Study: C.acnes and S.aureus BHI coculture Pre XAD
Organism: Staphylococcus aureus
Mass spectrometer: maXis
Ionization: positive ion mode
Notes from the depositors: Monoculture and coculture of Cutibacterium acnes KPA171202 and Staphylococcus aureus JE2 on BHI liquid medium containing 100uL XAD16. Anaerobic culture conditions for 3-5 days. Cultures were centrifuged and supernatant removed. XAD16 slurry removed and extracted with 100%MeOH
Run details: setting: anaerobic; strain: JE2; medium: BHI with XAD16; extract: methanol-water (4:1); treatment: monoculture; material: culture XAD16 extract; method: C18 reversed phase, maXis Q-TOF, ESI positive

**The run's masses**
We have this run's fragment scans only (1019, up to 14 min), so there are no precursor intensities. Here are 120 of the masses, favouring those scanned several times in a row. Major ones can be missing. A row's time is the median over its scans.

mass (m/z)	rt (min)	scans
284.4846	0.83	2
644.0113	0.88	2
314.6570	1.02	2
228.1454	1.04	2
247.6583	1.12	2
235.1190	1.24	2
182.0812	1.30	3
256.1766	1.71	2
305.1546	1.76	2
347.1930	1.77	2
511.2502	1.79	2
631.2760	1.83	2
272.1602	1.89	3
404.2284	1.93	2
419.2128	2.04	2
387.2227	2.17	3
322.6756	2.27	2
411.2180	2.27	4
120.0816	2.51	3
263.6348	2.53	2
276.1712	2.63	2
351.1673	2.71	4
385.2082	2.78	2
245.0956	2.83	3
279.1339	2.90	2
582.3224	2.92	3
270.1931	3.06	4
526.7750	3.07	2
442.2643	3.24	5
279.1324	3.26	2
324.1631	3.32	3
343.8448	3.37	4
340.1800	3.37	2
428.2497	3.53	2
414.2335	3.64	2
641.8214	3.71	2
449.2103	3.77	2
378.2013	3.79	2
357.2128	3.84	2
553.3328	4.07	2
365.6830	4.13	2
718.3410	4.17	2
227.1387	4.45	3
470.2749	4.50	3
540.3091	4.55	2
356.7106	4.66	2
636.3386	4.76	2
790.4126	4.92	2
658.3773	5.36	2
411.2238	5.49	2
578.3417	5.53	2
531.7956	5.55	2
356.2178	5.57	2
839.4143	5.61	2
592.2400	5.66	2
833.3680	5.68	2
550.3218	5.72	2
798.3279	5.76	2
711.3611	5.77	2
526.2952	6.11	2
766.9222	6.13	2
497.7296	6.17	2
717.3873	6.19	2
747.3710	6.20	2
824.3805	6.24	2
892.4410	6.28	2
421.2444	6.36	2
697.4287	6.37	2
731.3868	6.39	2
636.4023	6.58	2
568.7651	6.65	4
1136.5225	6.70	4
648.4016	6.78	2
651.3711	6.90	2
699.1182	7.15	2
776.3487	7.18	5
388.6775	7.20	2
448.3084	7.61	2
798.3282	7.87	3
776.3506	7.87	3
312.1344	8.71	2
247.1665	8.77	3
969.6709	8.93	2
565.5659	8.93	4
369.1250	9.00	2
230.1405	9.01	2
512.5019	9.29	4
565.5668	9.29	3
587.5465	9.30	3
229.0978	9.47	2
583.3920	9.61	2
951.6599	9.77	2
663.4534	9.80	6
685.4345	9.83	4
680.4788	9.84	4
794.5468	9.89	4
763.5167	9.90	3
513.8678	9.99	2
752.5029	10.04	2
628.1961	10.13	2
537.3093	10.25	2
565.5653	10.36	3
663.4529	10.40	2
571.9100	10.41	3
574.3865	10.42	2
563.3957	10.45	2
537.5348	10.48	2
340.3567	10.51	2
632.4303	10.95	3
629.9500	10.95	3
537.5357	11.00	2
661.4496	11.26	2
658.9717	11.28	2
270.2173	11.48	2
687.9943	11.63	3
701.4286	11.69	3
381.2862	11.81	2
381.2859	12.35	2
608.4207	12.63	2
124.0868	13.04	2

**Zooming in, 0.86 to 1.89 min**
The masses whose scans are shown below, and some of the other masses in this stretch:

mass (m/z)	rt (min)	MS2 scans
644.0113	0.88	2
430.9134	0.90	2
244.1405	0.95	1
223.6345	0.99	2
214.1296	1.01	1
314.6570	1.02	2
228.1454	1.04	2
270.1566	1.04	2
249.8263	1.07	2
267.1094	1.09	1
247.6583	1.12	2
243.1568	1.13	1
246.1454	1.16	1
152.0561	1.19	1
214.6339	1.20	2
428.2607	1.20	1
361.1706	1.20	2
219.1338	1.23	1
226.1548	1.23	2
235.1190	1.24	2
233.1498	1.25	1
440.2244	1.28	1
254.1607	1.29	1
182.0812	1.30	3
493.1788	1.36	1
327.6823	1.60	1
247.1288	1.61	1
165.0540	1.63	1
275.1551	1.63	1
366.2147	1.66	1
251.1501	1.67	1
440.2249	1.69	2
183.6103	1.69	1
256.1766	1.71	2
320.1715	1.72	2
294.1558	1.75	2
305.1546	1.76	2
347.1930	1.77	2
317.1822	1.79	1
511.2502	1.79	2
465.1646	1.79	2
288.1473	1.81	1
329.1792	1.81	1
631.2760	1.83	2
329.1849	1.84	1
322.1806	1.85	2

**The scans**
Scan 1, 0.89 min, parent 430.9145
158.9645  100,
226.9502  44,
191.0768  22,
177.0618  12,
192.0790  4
Likely salt cluster ion. (p = 0.95)

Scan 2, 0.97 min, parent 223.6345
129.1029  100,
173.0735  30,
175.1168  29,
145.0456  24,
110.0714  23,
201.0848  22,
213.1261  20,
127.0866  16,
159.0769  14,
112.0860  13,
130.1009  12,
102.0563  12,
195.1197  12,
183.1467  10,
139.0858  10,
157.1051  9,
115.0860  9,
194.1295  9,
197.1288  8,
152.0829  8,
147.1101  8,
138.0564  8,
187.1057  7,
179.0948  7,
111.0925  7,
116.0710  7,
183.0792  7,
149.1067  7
Unknown.

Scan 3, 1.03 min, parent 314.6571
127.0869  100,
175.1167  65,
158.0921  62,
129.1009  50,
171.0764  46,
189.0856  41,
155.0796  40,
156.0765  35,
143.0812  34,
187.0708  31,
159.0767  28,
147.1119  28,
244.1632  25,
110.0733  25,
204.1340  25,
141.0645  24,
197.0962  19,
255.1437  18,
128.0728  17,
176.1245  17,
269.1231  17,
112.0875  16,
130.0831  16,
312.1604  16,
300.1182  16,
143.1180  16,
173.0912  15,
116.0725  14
Unknown.

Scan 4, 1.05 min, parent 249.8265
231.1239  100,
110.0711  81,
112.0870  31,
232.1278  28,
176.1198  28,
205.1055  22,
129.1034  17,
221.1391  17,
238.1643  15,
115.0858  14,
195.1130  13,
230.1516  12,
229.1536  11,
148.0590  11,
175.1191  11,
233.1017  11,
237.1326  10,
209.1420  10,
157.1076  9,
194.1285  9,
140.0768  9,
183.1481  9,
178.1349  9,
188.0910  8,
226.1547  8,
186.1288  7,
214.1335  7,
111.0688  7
No annotation.

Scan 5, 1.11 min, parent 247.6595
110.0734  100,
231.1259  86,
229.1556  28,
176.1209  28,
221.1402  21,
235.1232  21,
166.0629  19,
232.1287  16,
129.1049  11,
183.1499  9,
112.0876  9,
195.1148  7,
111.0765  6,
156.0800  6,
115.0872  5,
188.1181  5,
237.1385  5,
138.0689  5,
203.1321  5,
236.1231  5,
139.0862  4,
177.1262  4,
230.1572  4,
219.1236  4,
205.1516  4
Unknown.

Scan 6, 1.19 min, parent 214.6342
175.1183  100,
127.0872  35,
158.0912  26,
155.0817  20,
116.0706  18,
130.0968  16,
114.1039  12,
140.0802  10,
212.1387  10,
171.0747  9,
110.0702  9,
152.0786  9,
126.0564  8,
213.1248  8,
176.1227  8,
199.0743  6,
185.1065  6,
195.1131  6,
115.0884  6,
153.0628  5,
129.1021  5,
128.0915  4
Not annotated.

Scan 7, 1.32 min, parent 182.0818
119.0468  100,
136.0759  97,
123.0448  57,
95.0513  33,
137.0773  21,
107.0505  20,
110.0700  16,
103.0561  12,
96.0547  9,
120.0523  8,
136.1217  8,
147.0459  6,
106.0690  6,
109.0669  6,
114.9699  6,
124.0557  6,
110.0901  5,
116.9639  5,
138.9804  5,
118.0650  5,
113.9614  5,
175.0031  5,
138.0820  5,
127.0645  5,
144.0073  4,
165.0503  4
Composition C9H12NO3+; not identified further. This scan alone may not settle the call. Much of the strong signal is not assigned to this ion.

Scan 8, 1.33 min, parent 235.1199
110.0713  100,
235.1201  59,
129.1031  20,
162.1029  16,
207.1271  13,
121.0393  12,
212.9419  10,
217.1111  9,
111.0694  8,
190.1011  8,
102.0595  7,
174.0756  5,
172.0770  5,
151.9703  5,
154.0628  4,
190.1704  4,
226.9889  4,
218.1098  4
Fragments with one fitting formula: 129.1031 C6H13N2O+, 110.0713 C5H8N3+. Commonly read as 110.0713 (histidine immonium), though other structures fit.

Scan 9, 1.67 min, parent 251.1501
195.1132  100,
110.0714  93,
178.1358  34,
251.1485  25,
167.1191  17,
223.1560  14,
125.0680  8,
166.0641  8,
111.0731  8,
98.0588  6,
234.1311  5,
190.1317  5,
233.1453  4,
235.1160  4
Ion C12H19N4O2+, likely [M+H]+ of C12H18N4O2; structure open. (p = 0.85).
Peak assignments: 110.0714: C5H8N3+ | 195.1132: C10H15N2O2+ loss of C2H4N2 | 223.1560: C11H19N4O+ loss of CO | 251.1485: precursor
Chance of each structure for C12H18N4O2 [M+H]+: Cyclo(histidyl-leucyl), CC(C)CC1NC(=O)C(Cc2cnc[nH]2)NC1=O, p=0.37 | none of these, p=0.63

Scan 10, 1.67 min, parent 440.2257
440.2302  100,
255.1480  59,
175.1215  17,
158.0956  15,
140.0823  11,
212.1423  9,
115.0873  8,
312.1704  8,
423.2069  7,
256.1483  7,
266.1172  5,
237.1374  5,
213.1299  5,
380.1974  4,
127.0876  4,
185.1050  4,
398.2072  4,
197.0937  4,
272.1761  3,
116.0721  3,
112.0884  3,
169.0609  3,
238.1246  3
Fragments with one fitting formula: 158.0956 C11H12N+, 115.0873 C5H11N2O+.

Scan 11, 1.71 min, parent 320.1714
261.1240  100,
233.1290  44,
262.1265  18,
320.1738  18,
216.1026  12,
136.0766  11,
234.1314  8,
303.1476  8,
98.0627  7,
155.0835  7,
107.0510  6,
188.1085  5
Tentatively N=C(N)NCCCC1NC(=O)C(Cc2ccc(O)cc2)NC1=O or a related isomer (C15H21N5O3, [M+H]+). This scan alone may not settle the call. (p = 0.64).
Peak assignments: 136.0766: C8H10NO+ | 216.1026: C13H14NO2+ | 233.1290: C13H17N2O2+ loss of C2H5N3O | 261.1240: C14H17N2O3+ loss of CH5N3 | 320.1738: precursor

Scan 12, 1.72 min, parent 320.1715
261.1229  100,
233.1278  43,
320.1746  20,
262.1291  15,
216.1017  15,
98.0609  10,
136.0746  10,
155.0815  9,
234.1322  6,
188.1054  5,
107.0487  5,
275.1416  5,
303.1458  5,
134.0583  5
Tentatively N=C(N)NCCCC1NC(=O)C(Cc2ccc(O)cc2)NC1=O or a related isomer (C15H21N5O3, [M+H]+). (p = 0.67).
Peak assignments: 98.0609: C5H8NO+ | 107.0487: C7H7O+ | 155.0815: C7H11N2O2+ | 216.1017: C13H14NO2+ | 233.1278: C13H17N2O2+ loss of C2H5N3O | 261.1229: C14H17N2O3+ loss of CH5N3 | 303.1458: C15H19N4O3+ loss of NH3 | 320.1746: precursor

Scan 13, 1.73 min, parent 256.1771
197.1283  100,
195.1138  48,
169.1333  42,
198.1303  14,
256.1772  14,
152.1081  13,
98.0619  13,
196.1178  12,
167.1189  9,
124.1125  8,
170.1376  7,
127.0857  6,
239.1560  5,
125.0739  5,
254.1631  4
Ion C11H22N5O2+, likely [M+H]+ of C11H21N5O2; structure open. This scan alone may not settle the call. (p = 0.92).
Peak assignments: 124.1125: C8H14N+ | 127.0857: C6H11N2O+ | 169.1333: C9H17N2O+ loss of C2H5N3O | 195.1138: C10H15N2O2+ loss of CH7N3 | 197.1283: C10H17N2O2+ loss of CH5N3 | 256.1772: precursor
Chance of each structure for C11H21N5O2 [M+H]+: CC(C)C1NC(=O)C(CCCNC(=N)N)NC1=O (in silico), p=0.15 | none of these, p=0.85

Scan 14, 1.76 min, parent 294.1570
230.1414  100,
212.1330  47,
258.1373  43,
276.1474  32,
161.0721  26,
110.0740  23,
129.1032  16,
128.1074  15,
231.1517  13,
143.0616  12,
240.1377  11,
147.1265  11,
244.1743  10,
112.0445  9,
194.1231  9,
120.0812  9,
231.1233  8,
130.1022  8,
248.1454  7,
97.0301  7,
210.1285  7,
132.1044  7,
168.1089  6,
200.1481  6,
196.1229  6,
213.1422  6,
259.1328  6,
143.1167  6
Precursor loses H2O to 276.1474, CH2O2 + H2O to 230.1414. Fragments with one fitting formula: 128.1074 C7H14NO+, 120.0812 C8H10N+.

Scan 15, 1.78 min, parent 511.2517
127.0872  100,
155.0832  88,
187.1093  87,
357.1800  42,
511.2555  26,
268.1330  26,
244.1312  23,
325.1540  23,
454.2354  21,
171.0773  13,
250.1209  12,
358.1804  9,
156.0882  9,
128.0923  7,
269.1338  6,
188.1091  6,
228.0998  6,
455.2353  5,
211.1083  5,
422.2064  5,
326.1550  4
Tentatively CC(NC(=O)C1CCCN1C(=O)CNC(=O)C1CC(O)CN1C(=O)C1CCCN1C(=O)CN)C(=O)O or a related isomer (C22H34N6O8, [M+H]+). (p = 0.57).
Peak assignments: 127.0872: C6H11N2O+ | 171.0773: C7H11N2O3+ | 211.1083: C10H15N2O3+ | 268.1330: C17H18NO2+ | 325.1540: C19H21N2O3+ | 357.1800: C20H25N2O4+ | 511.2555: precursor

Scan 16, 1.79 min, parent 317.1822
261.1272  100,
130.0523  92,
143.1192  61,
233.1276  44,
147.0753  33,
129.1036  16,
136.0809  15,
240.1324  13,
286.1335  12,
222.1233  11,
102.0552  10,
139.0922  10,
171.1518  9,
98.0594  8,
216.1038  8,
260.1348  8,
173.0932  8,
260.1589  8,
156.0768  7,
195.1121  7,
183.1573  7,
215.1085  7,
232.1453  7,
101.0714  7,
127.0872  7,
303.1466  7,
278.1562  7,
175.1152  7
Fragments with one fitting formula: 156.0768 C6H10N3O2+, 127.0872 C6H11N2O+, 102.0552 C4H8NO2+, 101.0714 C4H9N2O+.

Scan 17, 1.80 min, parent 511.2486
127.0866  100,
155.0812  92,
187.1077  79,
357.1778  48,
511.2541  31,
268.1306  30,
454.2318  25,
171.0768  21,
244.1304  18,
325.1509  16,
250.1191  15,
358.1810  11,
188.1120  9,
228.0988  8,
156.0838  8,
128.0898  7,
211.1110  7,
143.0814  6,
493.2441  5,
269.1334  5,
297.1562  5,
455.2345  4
Tentatively CC(NC(=O)C1CCCN1C(=O)CNC(=O)C1CC(O)CN1C(=O)C1CCCN1C(=O)CN)C(=O)O or a related isomer (C22H34N6O8, [M+H]+). (p = 0.57).
Peak assignments: 127.0866: C6H11N2O+ | 143.0814: C6H11N2O2+ | 155.0812: C7H11N2O2+ | 171.0768: C7H11N2O3+ | 187.1077: C8H15N2O3+ | 211.1110: C15H15O+ | 228.0988: C9H14N3O4+ | 250.1191: C12H16N3O3+ | 297.1562: C13H21N4O4+ | 325.1509: C14H21N4O5+ | 357.1778: C15H25N4O6+ | 511.2541: precursor

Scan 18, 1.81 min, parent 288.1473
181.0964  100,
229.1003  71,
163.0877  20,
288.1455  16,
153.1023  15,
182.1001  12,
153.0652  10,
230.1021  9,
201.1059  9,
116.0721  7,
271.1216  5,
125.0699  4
Ion C11H22N5O2S+, likely [M+H]+ of C11H21N5O2S; structure open. (p = 0.89).
Peak assignments: 153.0652: C7H9N2O2+ | 153.1023: C8H13N2O+ | 181.0964: C9H13N2O2+ | 201.1059: C9H17N2OS+ loss of C2H5N3O | 229.1003: C10H17N2O2S+ loss of CH5N3 | 271.1216: C11H19N4O2S+ loss of NH3 | 288.1455: precursor
Chance of each structure for C11H21N5O2S [M+H]+: CSCCC1NC(=O)C(CCCNC(=N)N)NC1=O (in silico), p=0.20 | none of these, p=0.80

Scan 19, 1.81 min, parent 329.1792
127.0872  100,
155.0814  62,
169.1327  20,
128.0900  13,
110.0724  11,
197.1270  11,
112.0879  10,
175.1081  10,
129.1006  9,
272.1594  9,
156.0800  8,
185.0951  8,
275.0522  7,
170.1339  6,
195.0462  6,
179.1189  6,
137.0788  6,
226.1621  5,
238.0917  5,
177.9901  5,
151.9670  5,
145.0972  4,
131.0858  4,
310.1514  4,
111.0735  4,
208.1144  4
Ion C14H25N4O5+, likely [M+H]+ of C14H24N4O5; structure open. (p = 0.90).
Peak assignments: 127.0872: C6H11N2O+ | 131.0858: C10H11+ | 145.0972: C6H13N2O2+ | 155.0814: C7H11N2O2+ | 156.0800: C11H10N+ | 169.1327: C9H17N2O+ | 175.1081: C7H15N2O3+ | 179.1189: C10H15N2O+ | 272.1594: C12H22N3O4+ loss of C2H3NO
Chance of each structure for C14H24N4O5 [M+H]+: CC(C)C(NC(=O)C1CCCN1C(=O)CN)C(=O)NCC(=O)O (in silico), p=0.17 | none of these, p=0.83

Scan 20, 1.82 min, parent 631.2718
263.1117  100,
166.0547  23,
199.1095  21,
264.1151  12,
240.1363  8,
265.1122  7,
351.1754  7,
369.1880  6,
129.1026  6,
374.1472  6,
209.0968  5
Ion C26H43N6O10S+, likely [M+H]+ of C26H42N6O10S; structure open. (p = 0.89).
Peak assignments: 129.1026: C6H13N2O+ | 199.1095: C12H13N3+• | 209.0968: C15H13O+ | 263.1117: C11H19O7+ | 265.1122: C12H17N4OS+
Chance of each structure for C26H42N6O10S [M+H]+: CS(=O)CCC(NC(=O)C1CCCN1C(=O)C(CCC(=O)O)NC(=O)C(CCCCN)NC(=O)C1CCC(=O)N1)C(=O)O (in silico), p=0.23 | none of these, p=0.77

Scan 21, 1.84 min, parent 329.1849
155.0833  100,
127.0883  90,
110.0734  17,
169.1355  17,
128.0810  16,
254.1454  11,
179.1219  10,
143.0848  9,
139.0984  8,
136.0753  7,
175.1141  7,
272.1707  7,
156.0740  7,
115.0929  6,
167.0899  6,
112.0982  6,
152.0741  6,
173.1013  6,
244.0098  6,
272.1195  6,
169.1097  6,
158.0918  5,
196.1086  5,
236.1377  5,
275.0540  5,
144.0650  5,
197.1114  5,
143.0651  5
Best ion formula, uncertain: C19H25N2O3+. The call may need more than this one scan. Much of the strong signal is not assigned to this ion.

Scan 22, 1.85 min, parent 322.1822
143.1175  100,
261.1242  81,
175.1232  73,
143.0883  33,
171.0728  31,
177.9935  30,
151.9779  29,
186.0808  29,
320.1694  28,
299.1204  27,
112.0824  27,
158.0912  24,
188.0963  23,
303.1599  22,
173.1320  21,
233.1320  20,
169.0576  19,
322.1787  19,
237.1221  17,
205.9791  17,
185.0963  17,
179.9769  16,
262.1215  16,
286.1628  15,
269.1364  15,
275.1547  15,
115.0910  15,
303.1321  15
Fragments with one fitting formula: 173.1320 C13H17+.

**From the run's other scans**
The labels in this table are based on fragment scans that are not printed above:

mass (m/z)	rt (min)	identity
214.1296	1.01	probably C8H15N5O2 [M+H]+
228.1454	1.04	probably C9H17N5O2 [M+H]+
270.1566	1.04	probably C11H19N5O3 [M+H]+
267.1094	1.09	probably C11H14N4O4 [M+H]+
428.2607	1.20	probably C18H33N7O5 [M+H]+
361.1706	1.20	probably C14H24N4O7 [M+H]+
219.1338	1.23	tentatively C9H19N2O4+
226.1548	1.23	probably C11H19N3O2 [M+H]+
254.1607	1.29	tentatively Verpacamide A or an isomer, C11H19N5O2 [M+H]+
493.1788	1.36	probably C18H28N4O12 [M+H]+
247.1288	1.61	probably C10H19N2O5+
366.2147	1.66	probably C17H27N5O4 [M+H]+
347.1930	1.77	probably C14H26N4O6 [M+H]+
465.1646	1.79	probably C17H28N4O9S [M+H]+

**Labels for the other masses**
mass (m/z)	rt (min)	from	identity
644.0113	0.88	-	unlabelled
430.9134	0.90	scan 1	probably a salt cluster ion
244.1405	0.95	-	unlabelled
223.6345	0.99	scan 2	unlabelled
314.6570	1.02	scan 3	unlabelled
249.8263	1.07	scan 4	unlabelled
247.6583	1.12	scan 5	unlabelled
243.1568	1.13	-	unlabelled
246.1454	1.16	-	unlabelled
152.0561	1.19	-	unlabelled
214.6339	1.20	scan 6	unlabelled
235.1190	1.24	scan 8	unlabelled
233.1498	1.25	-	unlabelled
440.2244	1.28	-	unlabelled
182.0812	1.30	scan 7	probably C9H12NO3+ (the spectrum may be mixed)
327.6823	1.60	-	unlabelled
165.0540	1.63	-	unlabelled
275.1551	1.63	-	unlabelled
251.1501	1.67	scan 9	probably C12H18N4O2 [M+H]+
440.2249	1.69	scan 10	unlabelled
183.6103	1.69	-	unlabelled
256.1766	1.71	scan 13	probably C11H21N5O2 [M+H]+
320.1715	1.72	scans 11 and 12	tentatively N=C(N)NCCCC1NC(=O)C(Cc2ccc(O)cc2)NC1=O or an isomer, C15H21N5O3 [M+H]+
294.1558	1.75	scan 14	unlabelled
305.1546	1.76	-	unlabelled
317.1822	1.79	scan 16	unlabelled
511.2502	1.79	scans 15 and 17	tentatively CC(NC(=O)C1CCCN1C(=O)CNC(=O)C1CC(O)CN1C(=O)C1CCCN1C(=O)CN)C(=O)O or an isomer, C22H34N6O8 [M+H]+
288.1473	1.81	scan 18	probably C11H21N5O2S [M+H]+
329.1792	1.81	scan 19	probably C14H24N4O5 [M+H]+
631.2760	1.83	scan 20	probably C26H42N6O10S [M+H]+
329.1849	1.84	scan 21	tentatively C19H25N2O3+ (the spectrum may be mixed)
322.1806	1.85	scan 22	unlabelled